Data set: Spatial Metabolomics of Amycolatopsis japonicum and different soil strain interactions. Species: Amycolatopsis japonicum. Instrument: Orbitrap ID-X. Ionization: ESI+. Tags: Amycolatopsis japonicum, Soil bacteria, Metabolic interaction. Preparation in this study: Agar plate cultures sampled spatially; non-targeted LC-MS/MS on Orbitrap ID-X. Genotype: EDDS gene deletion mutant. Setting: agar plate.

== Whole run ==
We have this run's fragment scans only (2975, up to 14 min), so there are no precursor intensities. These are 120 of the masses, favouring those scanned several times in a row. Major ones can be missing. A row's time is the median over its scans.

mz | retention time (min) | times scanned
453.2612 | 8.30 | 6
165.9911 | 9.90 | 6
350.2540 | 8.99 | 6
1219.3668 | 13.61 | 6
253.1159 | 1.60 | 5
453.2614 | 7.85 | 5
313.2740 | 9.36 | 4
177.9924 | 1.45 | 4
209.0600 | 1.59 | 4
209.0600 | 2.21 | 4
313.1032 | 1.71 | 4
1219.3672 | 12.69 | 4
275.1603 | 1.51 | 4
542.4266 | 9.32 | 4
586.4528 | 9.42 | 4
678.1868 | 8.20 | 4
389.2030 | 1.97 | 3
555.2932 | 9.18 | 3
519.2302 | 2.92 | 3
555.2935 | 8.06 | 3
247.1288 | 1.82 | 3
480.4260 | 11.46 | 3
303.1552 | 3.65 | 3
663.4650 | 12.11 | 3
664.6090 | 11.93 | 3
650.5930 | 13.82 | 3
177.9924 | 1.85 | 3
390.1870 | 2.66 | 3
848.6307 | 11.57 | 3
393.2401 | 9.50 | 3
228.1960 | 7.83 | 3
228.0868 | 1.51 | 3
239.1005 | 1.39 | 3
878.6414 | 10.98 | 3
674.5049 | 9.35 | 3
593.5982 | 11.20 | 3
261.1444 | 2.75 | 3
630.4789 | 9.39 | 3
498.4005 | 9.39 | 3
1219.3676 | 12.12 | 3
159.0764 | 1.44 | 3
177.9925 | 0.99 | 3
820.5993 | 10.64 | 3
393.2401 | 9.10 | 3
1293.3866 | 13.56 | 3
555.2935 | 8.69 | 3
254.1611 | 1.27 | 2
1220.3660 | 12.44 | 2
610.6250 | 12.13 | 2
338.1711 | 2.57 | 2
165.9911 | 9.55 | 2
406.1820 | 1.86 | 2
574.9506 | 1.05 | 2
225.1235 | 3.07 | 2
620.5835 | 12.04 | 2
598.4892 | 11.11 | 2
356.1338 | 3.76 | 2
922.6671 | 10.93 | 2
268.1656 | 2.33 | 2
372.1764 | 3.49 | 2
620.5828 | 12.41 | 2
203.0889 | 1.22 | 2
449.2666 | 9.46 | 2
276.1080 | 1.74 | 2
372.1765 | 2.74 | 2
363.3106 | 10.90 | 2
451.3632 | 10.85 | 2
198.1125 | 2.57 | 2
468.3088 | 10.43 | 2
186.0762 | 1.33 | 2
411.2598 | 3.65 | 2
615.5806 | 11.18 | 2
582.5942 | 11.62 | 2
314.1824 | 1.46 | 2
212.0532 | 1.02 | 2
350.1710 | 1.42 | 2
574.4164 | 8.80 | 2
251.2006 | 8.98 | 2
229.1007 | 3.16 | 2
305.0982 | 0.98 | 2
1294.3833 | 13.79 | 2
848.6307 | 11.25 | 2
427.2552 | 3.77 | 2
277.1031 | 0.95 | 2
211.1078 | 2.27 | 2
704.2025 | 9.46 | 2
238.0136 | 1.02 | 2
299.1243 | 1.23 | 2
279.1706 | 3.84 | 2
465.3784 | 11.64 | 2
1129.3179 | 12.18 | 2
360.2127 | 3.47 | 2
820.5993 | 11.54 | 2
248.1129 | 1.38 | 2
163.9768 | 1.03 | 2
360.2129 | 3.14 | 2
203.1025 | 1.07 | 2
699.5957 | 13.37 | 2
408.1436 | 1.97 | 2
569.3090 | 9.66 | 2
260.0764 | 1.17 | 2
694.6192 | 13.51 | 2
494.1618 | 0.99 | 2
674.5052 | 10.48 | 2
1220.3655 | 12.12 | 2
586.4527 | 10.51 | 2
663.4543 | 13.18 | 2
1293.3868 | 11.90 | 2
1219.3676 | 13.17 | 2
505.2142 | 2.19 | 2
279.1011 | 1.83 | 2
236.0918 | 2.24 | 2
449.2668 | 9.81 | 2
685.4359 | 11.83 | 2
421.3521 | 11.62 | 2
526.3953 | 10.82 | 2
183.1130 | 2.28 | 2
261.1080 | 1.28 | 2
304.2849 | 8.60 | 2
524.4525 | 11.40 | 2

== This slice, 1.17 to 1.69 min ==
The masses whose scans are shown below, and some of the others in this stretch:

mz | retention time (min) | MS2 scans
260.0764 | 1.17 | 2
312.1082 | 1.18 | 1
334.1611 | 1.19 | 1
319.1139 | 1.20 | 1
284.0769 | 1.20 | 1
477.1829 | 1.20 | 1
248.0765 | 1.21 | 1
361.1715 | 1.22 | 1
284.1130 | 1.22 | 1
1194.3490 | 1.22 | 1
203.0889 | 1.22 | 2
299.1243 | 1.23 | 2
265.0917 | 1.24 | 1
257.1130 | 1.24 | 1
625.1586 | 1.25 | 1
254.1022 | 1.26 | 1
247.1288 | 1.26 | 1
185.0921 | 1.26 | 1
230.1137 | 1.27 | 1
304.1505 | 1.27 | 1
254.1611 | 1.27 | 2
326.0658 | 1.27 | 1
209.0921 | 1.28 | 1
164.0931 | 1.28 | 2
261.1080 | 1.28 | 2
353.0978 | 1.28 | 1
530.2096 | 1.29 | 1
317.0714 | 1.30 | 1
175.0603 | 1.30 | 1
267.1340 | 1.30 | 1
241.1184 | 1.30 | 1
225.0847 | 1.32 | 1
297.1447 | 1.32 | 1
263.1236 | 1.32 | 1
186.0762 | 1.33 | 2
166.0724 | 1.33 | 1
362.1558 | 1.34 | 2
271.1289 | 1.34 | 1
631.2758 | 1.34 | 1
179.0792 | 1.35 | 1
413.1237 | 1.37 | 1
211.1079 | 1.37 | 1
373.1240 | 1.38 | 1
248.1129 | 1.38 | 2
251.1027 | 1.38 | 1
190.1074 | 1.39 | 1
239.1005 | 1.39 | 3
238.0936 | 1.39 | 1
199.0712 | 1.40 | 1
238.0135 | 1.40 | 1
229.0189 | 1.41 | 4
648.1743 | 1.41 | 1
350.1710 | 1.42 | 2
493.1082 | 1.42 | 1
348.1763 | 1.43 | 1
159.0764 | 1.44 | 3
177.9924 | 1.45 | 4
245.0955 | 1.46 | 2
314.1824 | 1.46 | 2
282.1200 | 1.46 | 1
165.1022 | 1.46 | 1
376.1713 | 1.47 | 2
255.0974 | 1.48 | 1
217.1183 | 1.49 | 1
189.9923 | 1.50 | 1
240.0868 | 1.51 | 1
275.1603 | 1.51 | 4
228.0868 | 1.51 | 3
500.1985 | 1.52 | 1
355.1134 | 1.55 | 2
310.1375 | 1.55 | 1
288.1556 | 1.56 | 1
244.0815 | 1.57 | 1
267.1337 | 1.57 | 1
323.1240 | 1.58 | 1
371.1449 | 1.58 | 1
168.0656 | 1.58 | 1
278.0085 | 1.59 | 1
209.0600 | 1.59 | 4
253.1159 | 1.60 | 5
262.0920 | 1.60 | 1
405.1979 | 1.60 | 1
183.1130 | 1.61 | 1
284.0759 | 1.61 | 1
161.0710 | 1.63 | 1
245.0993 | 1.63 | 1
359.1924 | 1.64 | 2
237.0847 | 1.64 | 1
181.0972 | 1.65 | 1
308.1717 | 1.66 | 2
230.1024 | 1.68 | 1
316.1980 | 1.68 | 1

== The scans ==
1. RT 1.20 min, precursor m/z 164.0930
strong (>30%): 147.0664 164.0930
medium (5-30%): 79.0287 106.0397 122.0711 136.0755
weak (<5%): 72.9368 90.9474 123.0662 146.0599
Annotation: C7H10N5+; most likely C7H9N5 as [M+H]+. No structure assigned.
Assigned peaks:
79.0287 C4H3N2+ (loss of C3H7N3)
106.0397 C5H4N3+ (loss of C2H6N2)
122.0711 C6H8N3+ (loss of CH2N2)
123.0662 C5H7N4+ (loss of C2H3N)
147.0664 C7H7N4+ (loss of NH3)
164.0930 precursor

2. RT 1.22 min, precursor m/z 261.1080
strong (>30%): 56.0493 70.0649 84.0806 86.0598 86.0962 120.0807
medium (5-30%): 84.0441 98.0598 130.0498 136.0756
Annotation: C10H17N2O6+; most likely C10H16N2O6 as [M+H]+. No structure assigned.
Assigned peaks:
56.0493 C3H6N+
70.0649 C4H8N+
84.0441 C4H6NO+
84.0806 C5H10N+
86.0598 C4H8NO+
86.0962 C5H12N+
98.0598 C5H8NO+
120.0807 C8H10N+
130.0498 C5H8NO3+
136.0756 C8H10NO+

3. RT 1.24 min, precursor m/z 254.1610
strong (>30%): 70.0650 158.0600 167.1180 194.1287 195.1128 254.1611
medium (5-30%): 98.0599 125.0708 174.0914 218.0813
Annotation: C11H20N5O2+; most likely C11H19N5O2 as [M+H]+. No structure assigned.
Candidates for C11H19N5O2 [M+H]+, with the chance of each:
Verpacamide A, NC(N)=NCCCC1NC(=O)C2CCCN2C1=O (44%)
other (56%)
Assigned peaks:
70.0650 C4H8N+
98.0599 C5H8NO+
125.0708 C6H9N2O+
167.1180 C9H15N2O+ (loss of C2H5N3O)
194.1287 C10H16N3O+ (loss of CH4N2O)
195.1128 C10H15N2O2+ (loss of CH5N3)
254.1611 precursor

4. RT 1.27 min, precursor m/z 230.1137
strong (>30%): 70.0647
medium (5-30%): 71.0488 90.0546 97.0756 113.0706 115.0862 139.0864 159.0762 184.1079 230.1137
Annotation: Composition C9H16N3O4+; not identified further.
Assigned peaks:
70.0647 C4H8N+
71.0488 C4H7O+
90.0546 C3H8NO2+
97.0756 C5H9N2+
113.0706 C5H9N2O+
115.0862 C5H11N2O+
139.0864 C7H11N2O+ (loss of C2H5NO3)
159.0762 C6H11N2O3+ (loss of C3H5NO)
184.1079 C8H14N3O2+ (loss of CH2O2)
230.1137 precursor

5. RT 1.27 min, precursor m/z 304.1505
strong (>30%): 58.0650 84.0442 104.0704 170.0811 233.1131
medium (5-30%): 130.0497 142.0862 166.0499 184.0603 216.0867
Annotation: C12H22N3O6+; most likely C12H21N3O6 as [M+H]+. No structure assigned.
Candidates for C12H21N3O6 [M+H]+, with the chance of each:
CCC(NC(=O)CCC(NC(=O)C(C)N)C(=O)O)C(=O)O (in silico) (18%)
other (82%)
Assigned peaks:
58.0650 C3H8N+
84.0442 C4H6NO+
104.0704 C4H10NO2+
130.0497 C5H8NO3+
142.0862 C7H12NO2+
166.0499 C8H8NO3+
170.0811 C8H12NO3+
184.0603 C8H10NO4+
216.0867 C9H14NO5+ (loss of C3H8N2O)
233.1131 C9H17N2O5+ (loss of C3H5NO)

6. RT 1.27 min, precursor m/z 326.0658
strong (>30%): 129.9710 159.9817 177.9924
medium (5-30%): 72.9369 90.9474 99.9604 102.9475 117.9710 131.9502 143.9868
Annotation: Likely inorganic or metal-containing ion.

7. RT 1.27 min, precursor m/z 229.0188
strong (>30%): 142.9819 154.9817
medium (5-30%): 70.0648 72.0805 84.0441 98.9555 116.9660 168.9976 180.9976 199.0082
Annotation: Mass differences fit CH2O to 199.0082, C2H4O2 to 168.9976. Formula: undetermined. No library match.

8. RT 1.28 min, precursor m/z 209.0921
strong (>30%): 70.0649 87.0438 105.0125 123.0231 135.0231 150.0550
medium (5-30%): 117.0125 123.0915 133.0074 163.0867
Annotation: Composition C10H13N2O3+; not identified further. This scan alone may not settle the call.

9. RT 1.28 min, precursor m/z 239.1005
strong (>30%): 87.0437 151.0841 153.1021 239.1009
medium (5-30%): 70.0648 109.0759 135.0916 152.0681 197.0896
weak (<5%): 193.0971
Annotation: [M+Na]+ of C9H16N2O4, probably 2,5-Bis(acetylamino)pentanoic acid, CC(=O)NCCCC(NC(C)=O)C(=O)O.
Candidates for C9H16N2O4 [M+Na]+, with the chance of each:
2,5-Bis(acetylamino)pentanoic acid, CC(=O)NCCCC(NC(C)=O)C(=O)O (71%)
other (29%)
Assigned peaks:
70.0648 C4H8N+
87.0437 C4H7O2+
109.0759 C6H9N2+
135.0916 C8H11N2+
151.0841 C6H12N2NaO+ (loss of C3H4O3)
152.0681 C6H11NNaO2+ (loss of C3H5NO2)
153.1021 C8H13N2O+ (loss of CH3NaO3)
197.0896 C7H14N2NaO3+ (loss of C2H2O)
239.1009 precursor

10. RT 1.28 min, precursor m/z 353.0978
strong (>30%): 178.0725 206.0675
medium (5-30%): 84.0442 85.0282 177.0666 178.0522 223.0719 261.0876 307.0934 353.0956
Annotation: Ion formula probably C15H17N2O8+.
Assigned peaks:
84.0442 C4H6NO+
85.0282 C4H5O2+
177.0666 C9H9N2O2+
178.0725 C9H10N2O2+•
206.0675 C10H10N2O3+•
223.0719 C10H11N2O4+
261.0876 C13H13N2O4+ (loss of C2H4O4)
353.0956 precursor

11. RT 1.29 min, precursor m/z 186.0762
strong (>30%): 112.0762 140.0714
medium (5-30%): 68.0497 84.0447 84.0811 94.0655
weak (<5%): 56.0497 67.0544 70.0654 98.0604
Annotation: C8H12NO4+; most likely C8H11NO4 as [M+H]+. No structure assigned.
Candidates for C8H11NO4 [M+H]+, with the chance of each:
CC(=O)CN1C(=O)CCC1C(=O)O (in silico) (9%)
1-(2-oxopropanoyl)pyrrolidine-2-carboxylic acid, CC(=O)C(=O)N1CCCC1C(=O)O (5%)
other (86%)
Assigned peaks:
68.0497 C4H6N+
84.0447 C4H6NO+
84.0811 C5H10N+
94.0655 C6H8N+ (loss of C2H4O4)
112.0762 C6H10NO+ (loss of C2H2O3)

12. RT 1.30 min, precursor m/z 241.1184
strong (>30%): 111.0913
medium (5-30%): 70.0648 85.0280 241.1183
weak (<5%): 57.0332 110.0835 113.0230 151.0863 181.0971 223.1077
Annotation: Composition C11H17N2O4+; not identified further.
Candidates for C11H16N2O4 [M+H]+, with the chance of each:
Cc1nc(C)n(C(CCC(=O)O)C(=O)O)c1C (in silico) (10%)
other (90%)
Assigned peaks:
70.0648 C4H8N+
85.0280 C4H5O2+
111.0913 C6H11N2+
241.1183 precursor

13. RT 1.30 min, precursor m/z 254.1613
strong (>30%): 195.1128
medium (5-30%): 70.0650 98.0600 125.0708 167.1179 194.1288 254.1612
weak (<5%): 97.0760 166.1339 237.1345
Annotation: [M+H]+ of C11H19N5O2; a weak lead is Verpacamide A, NC(N)=NCCCC1NC(=O)C2CCCN2C1=O or something close to it.
Assigned peaks:
70.0650 C4H8N+
98.0600 C5H8NO+
125.0708 C6H9N2O+
167.1179 C9H15N2O+ (loss of C2H5N3O)
194.1288 C10H16N3O+ (loss of CH4N2O)
195.1128 C10H15N2O2+ (loss of CH5N3)
254.1612 precursor

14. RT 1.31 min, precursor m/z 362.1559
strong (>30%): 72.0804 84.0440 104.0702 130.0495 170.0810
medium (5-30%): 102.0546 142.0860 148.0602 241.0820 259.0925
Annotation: C14H24N3O8+; most likely C14H23N3O8 as [M+H]+. No structure assigned.
Assigned peaks:
72.0804 C4H10N+
84.0440 C4H6NO+
102.0546 C4H8NO2+
104.0702 C4H10NO2+
130.0495 C5H8NO3+
142.0860 C7H12NO2+
148.0602 C5H10NO4+
170.0810 C8H12NO3+
241.0820 C10H13N2O5+
259.0925 C10H15N2O6+

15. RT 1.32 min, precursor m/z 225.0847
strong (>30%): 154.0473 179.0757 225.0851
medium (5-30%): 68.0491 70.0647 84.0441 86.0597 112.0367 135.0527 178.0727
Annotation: C8H14N2NaO4+; most likely C8H14N2O4 as [M+Na]+. No structure assigned.
Candidates for C8H14N2O4 [M+Na]+, with the chance of each:
Hydroxyprolyl-Alanine, CC(NC(=O)C1CC(O)CN1)C(=O)O (41%)
2-[[(2S)-2-acetamidopropanoyl]amino]propanoic acid, CC(=O)NC(C)C(=O)NC(C)C(=O)O (4%)
other (55%)
Assigned peaks:
68.0491 C4H6N+
70.0647 C4H8N+
84.0441 C4H6NO+
86.0597 C4H8NO+
112.0367 C3H7NNaO2+
135.0527 C5H8N2NaO+ (loss of C3H6O3)
154.0473 C5H9NNaO3+ (loss of C3H5NO)
225.0851 precursor

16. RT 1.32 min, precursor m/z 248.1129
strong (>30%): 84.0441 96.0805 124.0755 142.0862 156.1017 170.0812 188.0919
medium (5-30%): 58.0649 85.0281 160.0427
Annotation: C10H18NO6+; most likely C10H17NO6 as [M+H]+. No structure assigned.
Candidates for C10H17NO6 [M+H]+, with the chance of each:
CCC(NC(CCC(=O)O)C(=O)O)C(=O)OC (in silico) (19%)
other (81%)
Assigned peaks:
58.0649 C3H8N+
84.0441 C4H6NO+
85.0281 C4H5O2+
96.0805 C6H10N+
124.0755 C7H10NO+
142.0862 C7H12NO2+
156.1017 C8H14NO2+ (loss of C2H4O4)
170.0812 C8H12NO3+ (loss of C2H6O3)
188.0919 C8H14NO4+ (loss of C2H4O2)

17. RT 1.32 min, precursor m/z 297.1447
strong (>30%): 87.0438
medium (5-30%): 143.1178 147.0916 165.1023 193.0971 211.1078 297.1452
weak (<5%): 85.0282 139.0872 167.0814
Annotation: Formula C14H20N2O5 ([M+H]+), rings plus double bonds: 6. No structure assigned.
Assigned peaks:
87.0438 C4H7O2+
143.1178 C7H15N2O+
147.0916 C9H11N2+
165.1023 C9H13N2O+
167.0814 C8H11N2O2+
193.0971 C10H13N2O2+
211.1078 C10H15N2O3+ (loss of C4H6O2)
297.1452 precursor

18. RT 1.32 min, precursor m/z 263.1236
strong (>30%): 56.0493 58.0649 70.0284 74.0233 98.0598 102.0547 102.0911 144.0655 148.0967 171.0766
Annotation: C10H19N2O6+; most likely C10H18N2O6 as [M+H]+. No structure assigned.
Assigned peaks:
56.0493 C3H6N+
58.0649 C3H8N+
70.0284 C3H4NO+
74.0233 C2H4NO2+
98.0598 C5H8NO+
102.0547 C4H8NO2+
102.0911 C5H12NO+
144.0655 C6H10NO3+
148.0967 C6H14NO3+
171.0766 C7H11N2O3+ (loss of C3H8O3)

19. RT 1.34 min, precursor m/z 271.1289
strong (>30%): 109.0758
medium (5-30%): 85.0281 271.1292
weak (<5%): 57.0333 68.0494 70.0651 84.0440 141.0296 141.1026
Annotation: Ion formula probably C12H19N2O5+.
Candidates for C12H18N2O5 [M+H]+, with the chance of each:
2-(4-aminoanilino)-6-(hydroxymethyl)oxane-3,4,5-triol, Nc1ccc(NC2OC(CO)C(O)C(O)C2O)cc1 (13%)
3,4,5,6-tetrahydroxy-N'-phenylhexanehydrazide, O=C(CC(O)C(O)C(O)CO)NNc1ccccc1 (4%)
other (83%)
Assigned peaks:
85.0281 C4H5O2+
109.0758 C6H9N2+
271.1292 precursor

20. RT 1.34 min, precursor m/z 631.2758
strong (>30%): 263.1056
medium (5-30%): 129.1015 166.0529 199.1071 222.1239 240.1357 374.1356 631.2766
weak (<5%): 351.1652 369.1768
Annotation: C26H43N6O10S+; most likely C26H42N6O10S as [M+H]+. No structure assigned.
Candidates for C26H42N6O10S [M+H]+, with the chance of each:
CS(=O)CCC(NC(=O)C1CCCN1C(=O)C(CCC(=O)O)NC(=O)C(CCCCN)NC(=O)C1CCC(=O)N1)C(=O)O (in silico) (21%)
other (79%)
Assigned peaks:
129.1015 C6H13N2O+
166.0529 C5H12NO3S+
199.1071 C9H15N2O3+
222.1239 C11H16N3O2+
369.1768 C16H25N4O6+
631.2766 precursor

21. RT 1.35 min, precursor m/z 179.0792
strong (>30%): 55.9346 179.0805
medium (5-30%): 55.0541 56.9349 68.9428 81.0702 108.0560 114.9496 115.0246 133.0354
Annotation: By mass alone: 81.0702 C6H9+, 55.0541 C4H7+. Formula: undetermined. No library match.

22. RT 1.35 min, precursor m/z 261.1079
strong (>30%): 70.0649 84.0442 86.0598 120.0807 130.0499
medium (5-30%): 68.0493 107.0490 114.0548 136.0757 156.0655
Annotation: C10H17N2O6+; most likely C10H16N2O6 as [M+H]+. No structure assigned. Class: Carboxylic acids and derivatives.
Assigned peaks:
68.0493 C4H6N+
70.0649 C4H8N+
84.0442 C4H6NO+
86.0598 C4H8NO+
107.0490 C7H7O+
114.0548 C5H8NO2+
120.0807 C8H10N+
130.0499 C5H8NO3+
136.0757 C8H10NO+
156.0655 C7H10NO3+

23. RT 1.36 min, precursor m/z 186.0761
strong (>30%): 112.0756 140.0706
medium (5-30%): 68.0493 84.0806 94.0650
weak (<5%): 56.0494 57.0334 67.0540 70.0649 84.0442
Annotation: C8H12NO4+; most likely C8H11NO4 as [M+H]+. No structure assigned.
Candidates for C8H11NO4 [M+H]+, with the chance of each:
CC(=O)CN1C(=O)CCC1C(=O)O (in silico) (9%)
1-(2-oxopropanoyl)pyrrolidine-2-carboxylic acid, CC(=O)C(=O)N1CCCC1C(=O)O (5%)
other (86%)
Assigned peaks:
68.0493 C4H6N+
84.0442 C4H6NO+
84.0806 C5H10N+
94.0650 C6H8N+ (loss of C2H4O4)
112.0756 C6H10NO+ (loss of C2H2O3)
140.0706 C7H10NO2+ (loss of CH2O2)

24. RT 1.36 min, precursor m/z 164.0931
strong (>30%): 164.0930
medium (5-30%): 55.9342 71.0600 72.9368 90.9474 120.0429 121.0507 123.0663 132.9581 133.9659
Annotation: Tentatively 6-dimethylaminopurine, CN(C)c1ncnc2nc[nH]c12 (C7H9N5, [M+H]+).

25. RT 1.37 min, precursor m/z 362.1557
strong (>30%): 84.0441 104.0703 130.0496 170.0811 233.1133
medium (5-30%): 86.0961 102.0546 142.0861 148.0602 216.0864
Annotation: C14H24N3O8+; most likely C14H23N3O8 as [M+H]+. No structure assigned.
Assigned peaks:
84.0441 C4H6NO+
86.0961 C5H12N+
102.0546 C4H8NO2+
104.0703 C4H10NO2+
130.0496 C5H8NO3+
142.0861 C7H12NO2+
148.0602 C5H10NO4+
170.0811 C8H12NO3+
216.0864 C9H14NO5+
233.1133 C9H17N2O5+

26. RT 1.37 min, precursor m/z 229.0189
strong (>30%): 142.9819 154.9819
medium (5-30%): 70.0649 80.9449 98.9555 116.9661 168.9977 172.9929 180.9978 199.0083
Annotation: Mass differences fit CH2O to 199.0083, C2H4O2 to 168.9977. Formula: undetermined. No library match.

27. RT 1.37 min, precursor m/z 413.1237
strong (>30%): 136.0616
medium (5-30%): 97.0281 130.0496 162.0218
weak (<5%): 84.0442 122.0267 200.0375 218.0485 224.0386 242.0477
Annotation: C15H21N6O6S+; most likely C15H20N6O6S as [M+H]+. No structure assigned.
Candidates for C15H20N6O6S [M+H]+, with the chance of each:
CC(=O)NC(CSCC1OC(n2cnc3c(N)ncnc32)C(O)C1O)C(=O)O (in silico) (22%)
other (78%)
Assigned peaks:
97.0281 C5H5O2+
130.0496 C5H8NO3+
136.0616 C5H6N5+
162.0218 C5H8NO3S+
200.0375 C8H10NO3S+

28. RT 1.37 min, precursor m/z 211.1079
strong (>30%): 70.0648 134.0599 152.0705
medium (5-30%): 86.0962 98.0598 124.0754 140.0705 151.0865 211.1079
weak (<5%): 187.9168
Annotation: Composition C10H15N2O3+; not identified further.
Assigned peaks:
70.0648 C4H8N+
86.0962 C5H12N+
98.0598 C5H8NO+
124.0754 C7H10NO+ (loss of C3H5NO2)
134.0599 C8H8NO+ (loss of C2H7NO2)
140.0705 C7H10NO2+ (loss of C3H5NO)
151.0865 C8H11N2O+ (loss of C2H4O2)
152.0705 C8H10NO2+ (loss of C2H5NO)
211.1079 precursor

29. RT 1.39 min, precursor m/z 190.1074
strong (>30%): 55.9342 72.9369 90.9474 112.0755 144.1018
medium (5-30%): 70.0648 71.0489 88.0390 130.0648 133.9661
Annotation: Composition C8H16NO4+; not identified further.
Assigned peaks:
70.0648 C4H8N+
71.0489 C4H7O+
88.0390 C3H6NO2+
112.0755 C6H10NO+ (loss of C2H6O3)
144.1018 C7H14NO2+ (loss of CH2O2)

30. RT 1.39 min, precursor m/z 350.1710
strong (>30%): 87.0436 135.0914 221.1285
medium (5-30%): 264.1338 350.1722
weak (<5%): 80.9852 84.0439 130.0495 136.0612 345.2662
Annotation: Ion formula probably C17H24N3O5+. Another ion of the same compound would help confirm this.
Assigned peaks:
87.0436 C4H7O2+
135.0914 C8H11N2+
221.1285 C12H17N2O2+
264.1338 C13H18N3O3+ (loss of C4H6O2)
350.1722 precursor

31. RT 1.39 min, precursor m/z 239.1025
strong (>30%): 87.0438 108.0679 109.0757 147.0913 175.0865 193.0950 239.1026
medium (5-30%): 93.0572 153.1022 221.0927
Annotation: C11H15N2O4+; most likely C11H14N2O4 as [M+H]+. No structure assigned.
Assigned peaks:
87.0438 C4H7O2+
93.0572 C6H7N+•
108.0679 C6H8N2+•
109.0757 C6H9N2+
147.0913 C9H11N2+ (loss of C2H4O4)
153.1022 C8H13N2O+ (loss of C3H2O3)
175.0865 C10H11N2O+ (loss of CH2O2 + H2O)
221.0927 C11H13N2O3+ (loss of H2O)
239.1026 precursor

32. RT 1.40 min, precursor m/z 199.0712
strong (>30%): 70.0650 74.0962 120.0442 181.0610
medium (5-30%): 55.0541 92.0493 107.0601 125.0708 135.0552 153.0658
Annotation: Ion formula probably C8H11N2O4+.
Assigned peaks:
55.0541 C4H7+
70.0650 C4H8N+
92.0493 C6H6N+
107.0601 C6H7N2+ (loss of C2H4O4)
120.0442 C7H6NO+ (loss of CH5NO3)
125.0708 C6H9N2O+ (loss of C2H2O3)
135.0552 C7H7N2O+ (loss of CH2O2 + H2O)
153.0658 C7H9N2O2+ (loss of CH2O2)
181.0610 C8H9N2O3+ (loss of H2O)

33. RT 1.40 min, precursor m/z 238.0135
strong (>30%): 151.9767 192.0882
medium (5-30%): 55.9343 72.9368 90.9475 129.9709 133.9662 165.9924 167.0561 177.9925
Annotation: Likely iron adduct ion: FeC6H14O6+.

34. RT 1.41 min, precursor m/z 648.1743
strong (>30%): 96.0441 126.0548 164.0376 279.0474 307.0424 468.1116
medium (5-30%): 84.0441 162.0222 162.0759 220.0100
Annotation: By mass alone: 162.0759 C6H12NO4+, 126.0548 C6H8NO2+, 96.0441 C5H6NO+, 84.0441 C4H6NO+. Formula: undetermined. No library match.

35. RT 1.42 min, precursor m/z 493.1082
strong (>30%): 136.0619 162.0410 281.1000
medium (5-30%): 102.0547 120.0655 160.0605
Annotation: [M+H]+ of C15H21N6O11P, probably N(6)-threonylcarbamoyladenine 5'-monophosphate, CC(O)C(NC(=O)Nc1ncnc2c1ncn2C1OC(COP(=O)(O)O)C(O)C1O)C(=O)O.
Candidates for C15H21N6O11P [M+H]+, with the chance of each:
N(6)-threonylcarbamoyladenine 5'-monophosphate, CC(O)C(NC(=O)Nc1ncnc2c1ncn2C1OC(COP(=O)(O)O)C(O)C1O)C(=O)O (77%)
other (23%)
Assigned peaks:
102.0547 C4H8NO2+
120.0655 C4H10NO3+ from *NC(C(=O)O)C(C)O
136.0619 C5H6N5+ protonated adenine
160.0605 C6H10NO4+
162.0410 C6H4N5O+
281.1000 C8H18N4O5P+

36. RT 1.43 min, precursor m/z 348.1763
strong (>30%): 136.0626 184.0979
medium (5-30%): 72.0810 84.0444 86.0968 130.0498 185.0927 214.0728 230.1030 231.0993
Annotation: Ion formula probably C14H26N3O7+. The call may need more than this one scan.
Assigned peaks:
72.0810 C4H10N+
84.0444 C4H6NO+
86.0968 C5H12N+
130.0498 C5H8NO3+
136.0626 C7H8N2O+•
185.0927 C8H13N2O3+
214.0728 C12H10N2O2+•
230.1030 C10H16NO5+
231.0993 C12H13N3O2+•

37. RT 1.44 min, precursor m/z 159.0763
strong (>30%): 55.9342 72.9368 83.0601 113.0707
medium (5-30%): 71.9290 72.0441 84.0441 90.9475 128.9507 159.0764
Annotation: Ion formula probably C6H11N2O3+. Some main peaks are unassigned, so the spectrum may be mixed.

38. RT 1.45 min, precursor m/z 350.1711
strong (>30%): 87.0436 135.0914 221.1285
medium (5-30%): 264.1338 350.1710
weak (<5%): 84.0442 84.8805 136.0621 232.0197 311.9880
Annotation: Ion formula probably C17H24N3O5+. Another ion of the same compound would help confirm this.
Assigned peaks:
87.0436 C4H7O2+
135.0914 C8H11N2+
221.1285 C12H17N2O2+
264.1338 C13H18N3O3+ (loss of C4H6O2)
350.1710 precursor

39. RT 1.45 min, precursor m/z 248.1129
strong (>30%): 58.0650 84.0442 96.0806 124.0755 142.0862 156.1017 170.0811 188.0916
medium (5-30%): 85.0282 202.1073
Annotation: C10H18NO6+; most likely C10H17NO6 as [M+H]+. No structure assigned.
Candidates for C10H17NO6 [M+H]+, with the chance of each:
CCC(NC(CCC(=O)O)C(=O)O)C(=O)OC (in silico) (19%)
other (81%)
Assigned peaks:
58.0650 C3H8N+
84.0442 C4H6NO+
85.0282 C4H5O2+
96.0806 C6H10N+
124.0755 C7H10NO+
142.0862 C7H12NO2+
156.1017 C8H14NO2+ (loss of C2H4O4)
170.0811 C8H12NO3+ (loss of C2H6O3)
188.0916 C8H14NO4+ (loss of C2H4O2)
202.1073 C9H16NO4+ (loss of CH2O2)

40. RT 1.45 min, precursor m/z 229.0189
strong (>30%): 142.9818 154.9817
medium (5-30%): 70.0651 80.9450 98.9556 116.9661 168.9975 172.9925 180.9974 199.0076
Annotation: Mass differences fit CH2O to 199.0076, C2H4O2 to 168.9975. Formula: undetermined. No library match.

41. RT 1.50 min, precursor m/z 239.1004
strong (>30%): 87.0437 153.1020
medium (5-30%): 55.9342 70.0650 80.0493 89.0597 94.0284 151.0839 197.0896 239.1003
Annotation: [M+Na]+ of C9H16N2O4, probably 2,5-Bis(acetylamino)pentanoic acid, CC(=O)NCCCC(NC(C)=O)C(=O)O. Class: Carboxylic acids and derivatives. This scan alone may not settle the call.
Candidates for C9H16N2O4 [M+Na]+, with the chance of each:
2,5-Bis(acetylamino)pentanoic acid, CC(=O)NCCCC(NC(C)=O)C(=O)O (87%)
other (13%)
Assigned peaks:
70.0650 C4H8N+
80.0493 C5H6N+
87.0437 C4H7O2+
89.0597 C4H9O2+
94.0284 C5H4NO+
151.0839 C6H12N2NaO+ (loss of C3H4O3)
153.1020 C8H13N2O+ (loss of CH3NaO3)
197.0896 C7H14N2NaO3+ (loss of C2H2O)
239.1003 precursor

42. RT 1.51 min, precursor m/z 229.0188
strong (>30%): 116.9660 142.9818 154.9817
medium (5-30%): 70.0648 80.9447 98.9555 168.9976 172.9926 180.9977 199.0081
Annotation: Mass differences fit CH2O to 199.0081, C2H4O2 to 168.9976. Formula: undetermined. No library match.

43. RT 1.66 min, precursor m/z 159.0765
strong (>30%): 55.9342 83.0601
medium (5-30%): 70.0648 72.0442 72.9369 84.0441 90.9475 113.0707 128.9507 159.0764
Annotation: Ion formula probably C6H11N2O3+. Some main peaks are unassigned, so the spectrum may be mixed.

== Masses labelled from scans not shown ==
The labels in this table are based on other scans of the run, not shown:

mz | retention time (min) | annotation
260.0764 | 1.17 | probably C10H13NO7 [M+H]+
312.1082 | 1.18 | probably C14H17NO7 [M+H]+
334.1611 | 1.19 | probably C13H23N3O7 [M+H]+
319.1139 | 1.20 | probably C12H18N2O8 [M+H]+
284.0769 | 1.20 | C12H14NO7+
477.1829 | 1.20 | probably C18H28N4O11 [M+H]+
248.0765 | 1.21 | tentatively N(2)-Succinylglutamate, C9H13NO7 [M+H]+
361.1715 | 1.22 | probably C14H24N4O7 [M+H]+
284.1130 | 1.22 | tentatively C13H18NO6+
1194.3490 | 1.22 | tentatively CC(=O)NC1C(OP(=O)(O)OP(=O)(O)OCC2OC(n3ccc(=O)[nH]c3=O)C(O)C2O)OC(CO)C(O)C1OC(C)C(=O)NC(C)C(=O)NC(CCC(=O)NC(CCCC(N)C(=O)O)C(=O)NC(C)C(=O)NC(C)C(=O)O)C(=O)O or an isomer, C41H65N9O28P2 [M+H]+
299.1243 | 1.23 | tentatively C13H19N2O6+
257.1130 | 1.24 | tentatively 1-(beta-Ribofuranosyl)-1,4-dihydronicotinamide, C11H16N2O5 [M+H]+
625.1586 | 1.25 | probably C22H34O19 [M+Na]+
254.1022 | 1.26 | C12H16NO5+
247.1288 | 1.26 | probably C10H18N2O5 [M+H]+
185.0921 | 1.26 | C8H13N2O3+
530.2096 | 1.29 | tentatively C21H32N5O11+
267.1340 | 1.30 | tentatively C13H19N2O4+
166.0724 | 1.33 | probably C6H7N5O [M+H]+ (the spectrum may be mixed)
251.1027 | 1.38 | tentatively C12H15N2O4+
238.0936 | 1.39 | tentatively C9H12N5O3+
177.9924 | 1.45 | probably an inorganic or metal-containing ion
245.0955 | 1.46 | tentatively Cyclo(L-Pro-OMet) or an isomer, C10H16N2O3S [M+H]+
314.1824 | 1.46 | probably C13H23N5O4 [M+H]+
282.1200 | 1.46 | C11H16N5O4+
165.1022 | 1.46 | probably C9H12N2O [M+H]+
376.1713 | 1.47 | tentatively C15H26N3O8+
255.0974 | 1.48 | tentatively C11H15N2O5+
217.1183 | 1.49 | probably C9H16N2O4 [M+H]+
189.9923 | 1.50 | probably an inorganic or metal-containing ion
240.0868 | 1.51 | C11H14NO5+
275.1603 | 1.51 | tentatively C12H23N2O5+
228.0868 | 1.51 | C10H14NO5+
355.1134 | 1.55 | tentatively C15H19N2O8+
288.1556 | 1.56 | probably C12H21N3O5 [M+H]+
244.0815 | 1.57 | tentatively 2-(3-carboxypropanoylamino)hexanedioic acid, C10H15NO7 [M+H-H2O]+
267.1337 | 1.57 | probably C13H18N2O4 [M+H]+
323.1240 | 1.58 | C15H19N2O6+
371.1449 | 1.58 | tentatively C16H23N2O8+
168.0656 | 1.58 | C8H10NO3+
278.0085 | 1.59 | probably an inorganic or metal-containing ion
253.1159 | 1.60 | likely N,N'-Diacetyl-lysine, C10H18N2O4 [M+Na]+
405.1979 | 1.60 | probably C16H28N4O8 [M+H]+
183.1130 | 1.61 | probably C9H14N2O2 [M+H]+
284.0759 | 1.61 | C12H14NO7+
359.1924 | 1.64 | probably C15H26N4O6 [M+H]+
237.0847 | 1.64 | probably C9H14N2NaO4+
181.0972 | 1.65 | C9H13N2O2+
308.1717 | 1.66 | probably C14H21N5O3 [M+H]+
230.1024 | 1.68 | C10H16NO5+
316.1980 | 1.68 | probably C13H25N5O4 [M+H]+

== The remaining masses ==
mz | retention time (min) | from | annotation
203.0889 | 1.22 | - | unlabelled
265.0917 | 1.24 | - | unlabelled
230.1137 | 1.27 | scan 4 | C9H16N3O4+
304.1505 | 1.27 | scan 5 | probably C12H21N3O6 [M+H]+
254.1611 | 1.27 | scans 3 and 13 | tentatively Verpacamide A or an isomer, C11H19N5O2 [M+H]+
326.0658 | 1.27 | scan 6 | probably an inorganic or metal-containing ion
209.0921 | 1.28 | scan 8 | probably C10H13N2O3+
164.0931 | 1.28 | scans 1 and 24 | tentatively 6-dimethylaminopurine, C7H9N5 [M+H]+
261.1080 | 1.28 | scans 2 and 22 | probably C10H16N2O6 [M+H]+
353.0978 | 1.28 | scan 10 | tentatively C15H17N2O8+
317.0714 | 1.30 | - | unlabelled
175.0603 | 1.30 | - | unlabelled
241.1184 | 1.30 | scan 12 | C11H17N2O4+
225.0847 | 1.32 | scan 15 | probably C8H14N2O4 [M+Na]+
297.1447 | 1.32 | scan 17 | probably C14H20N2O5 [M+H]+
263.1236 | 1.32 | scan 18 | probably C10H18N2O6 [M+H]+
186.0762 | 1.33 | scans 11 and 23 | probably C8H11NO4 [M+H]+
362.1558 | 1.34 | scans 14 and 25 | probably C14H23N3O8 [M+H]+
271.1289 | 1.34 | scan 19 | tentatively C12H19N2O5+
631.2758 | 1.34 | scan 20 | probably C26H42N6O10S [M+H]+
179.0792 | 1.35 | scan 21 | unlabelled
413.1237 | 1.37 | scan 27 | probably C15H20N6O6S [M+H]+
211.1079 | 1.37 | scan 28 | C10H15N2O3+
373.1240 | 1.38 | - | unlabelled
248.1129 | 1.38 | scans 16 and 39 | probably C10H17NO6 [M+H]+
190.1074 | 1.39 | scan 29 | C8H16NO4+
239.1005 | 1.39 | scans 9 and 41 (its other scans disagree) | likely 2,5-Bis(acetylamino)pentanoic acid, C9H16N2O4 [M+Na]+
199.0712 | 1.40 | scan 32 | tentatively C8H11N2O4+
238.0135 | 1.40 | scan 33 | probably an iron adduct ion
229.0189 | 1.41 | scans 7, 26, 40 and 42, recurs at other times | unlabelled (perhaps background, or a peak's tail)
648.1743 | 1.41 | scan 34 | unlabelled
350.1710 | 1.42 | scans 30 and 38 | tentatively C17H24N3O5+
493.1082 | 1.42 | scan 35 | likely N(6)-threonylcarbamoyladenine 5'-monophosphate, C15H21N6O11P [M+H]+
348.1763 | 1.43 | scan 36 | tentatively C14H26N3O7+
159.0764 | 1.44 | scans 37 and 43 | tentatively C6H11N2O3+ (the spectrum may be mixed)
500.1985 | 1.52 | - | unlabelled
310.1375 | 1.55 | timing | probably [M+Na]+ of the molecule that gives 288.1556 (C12H21N3O5)
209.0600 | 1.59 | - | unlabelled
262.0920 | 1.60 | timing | probably [M+H]+ of the molecule that gives 244.0815 (tentatively 2-(3-carboxypropanoylamino)hexanedioic acid)
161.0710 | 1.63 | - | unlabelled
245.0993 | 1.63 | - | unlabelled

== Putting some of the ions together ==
- At 1.56 min, 2 masses probably come from one molecule, C12H21N3O5: 288.1556 [M+H]+ and 310.1375 [M+Na]+.
- At 1.57 min, 2 masses probably come from one molecule, tentatively 2-(3-carboxypropanoylamino)hexanedioic acid (C10H15NO7): 244.0815 [M+H-H2O]+ and 262.0920 [M+H]+.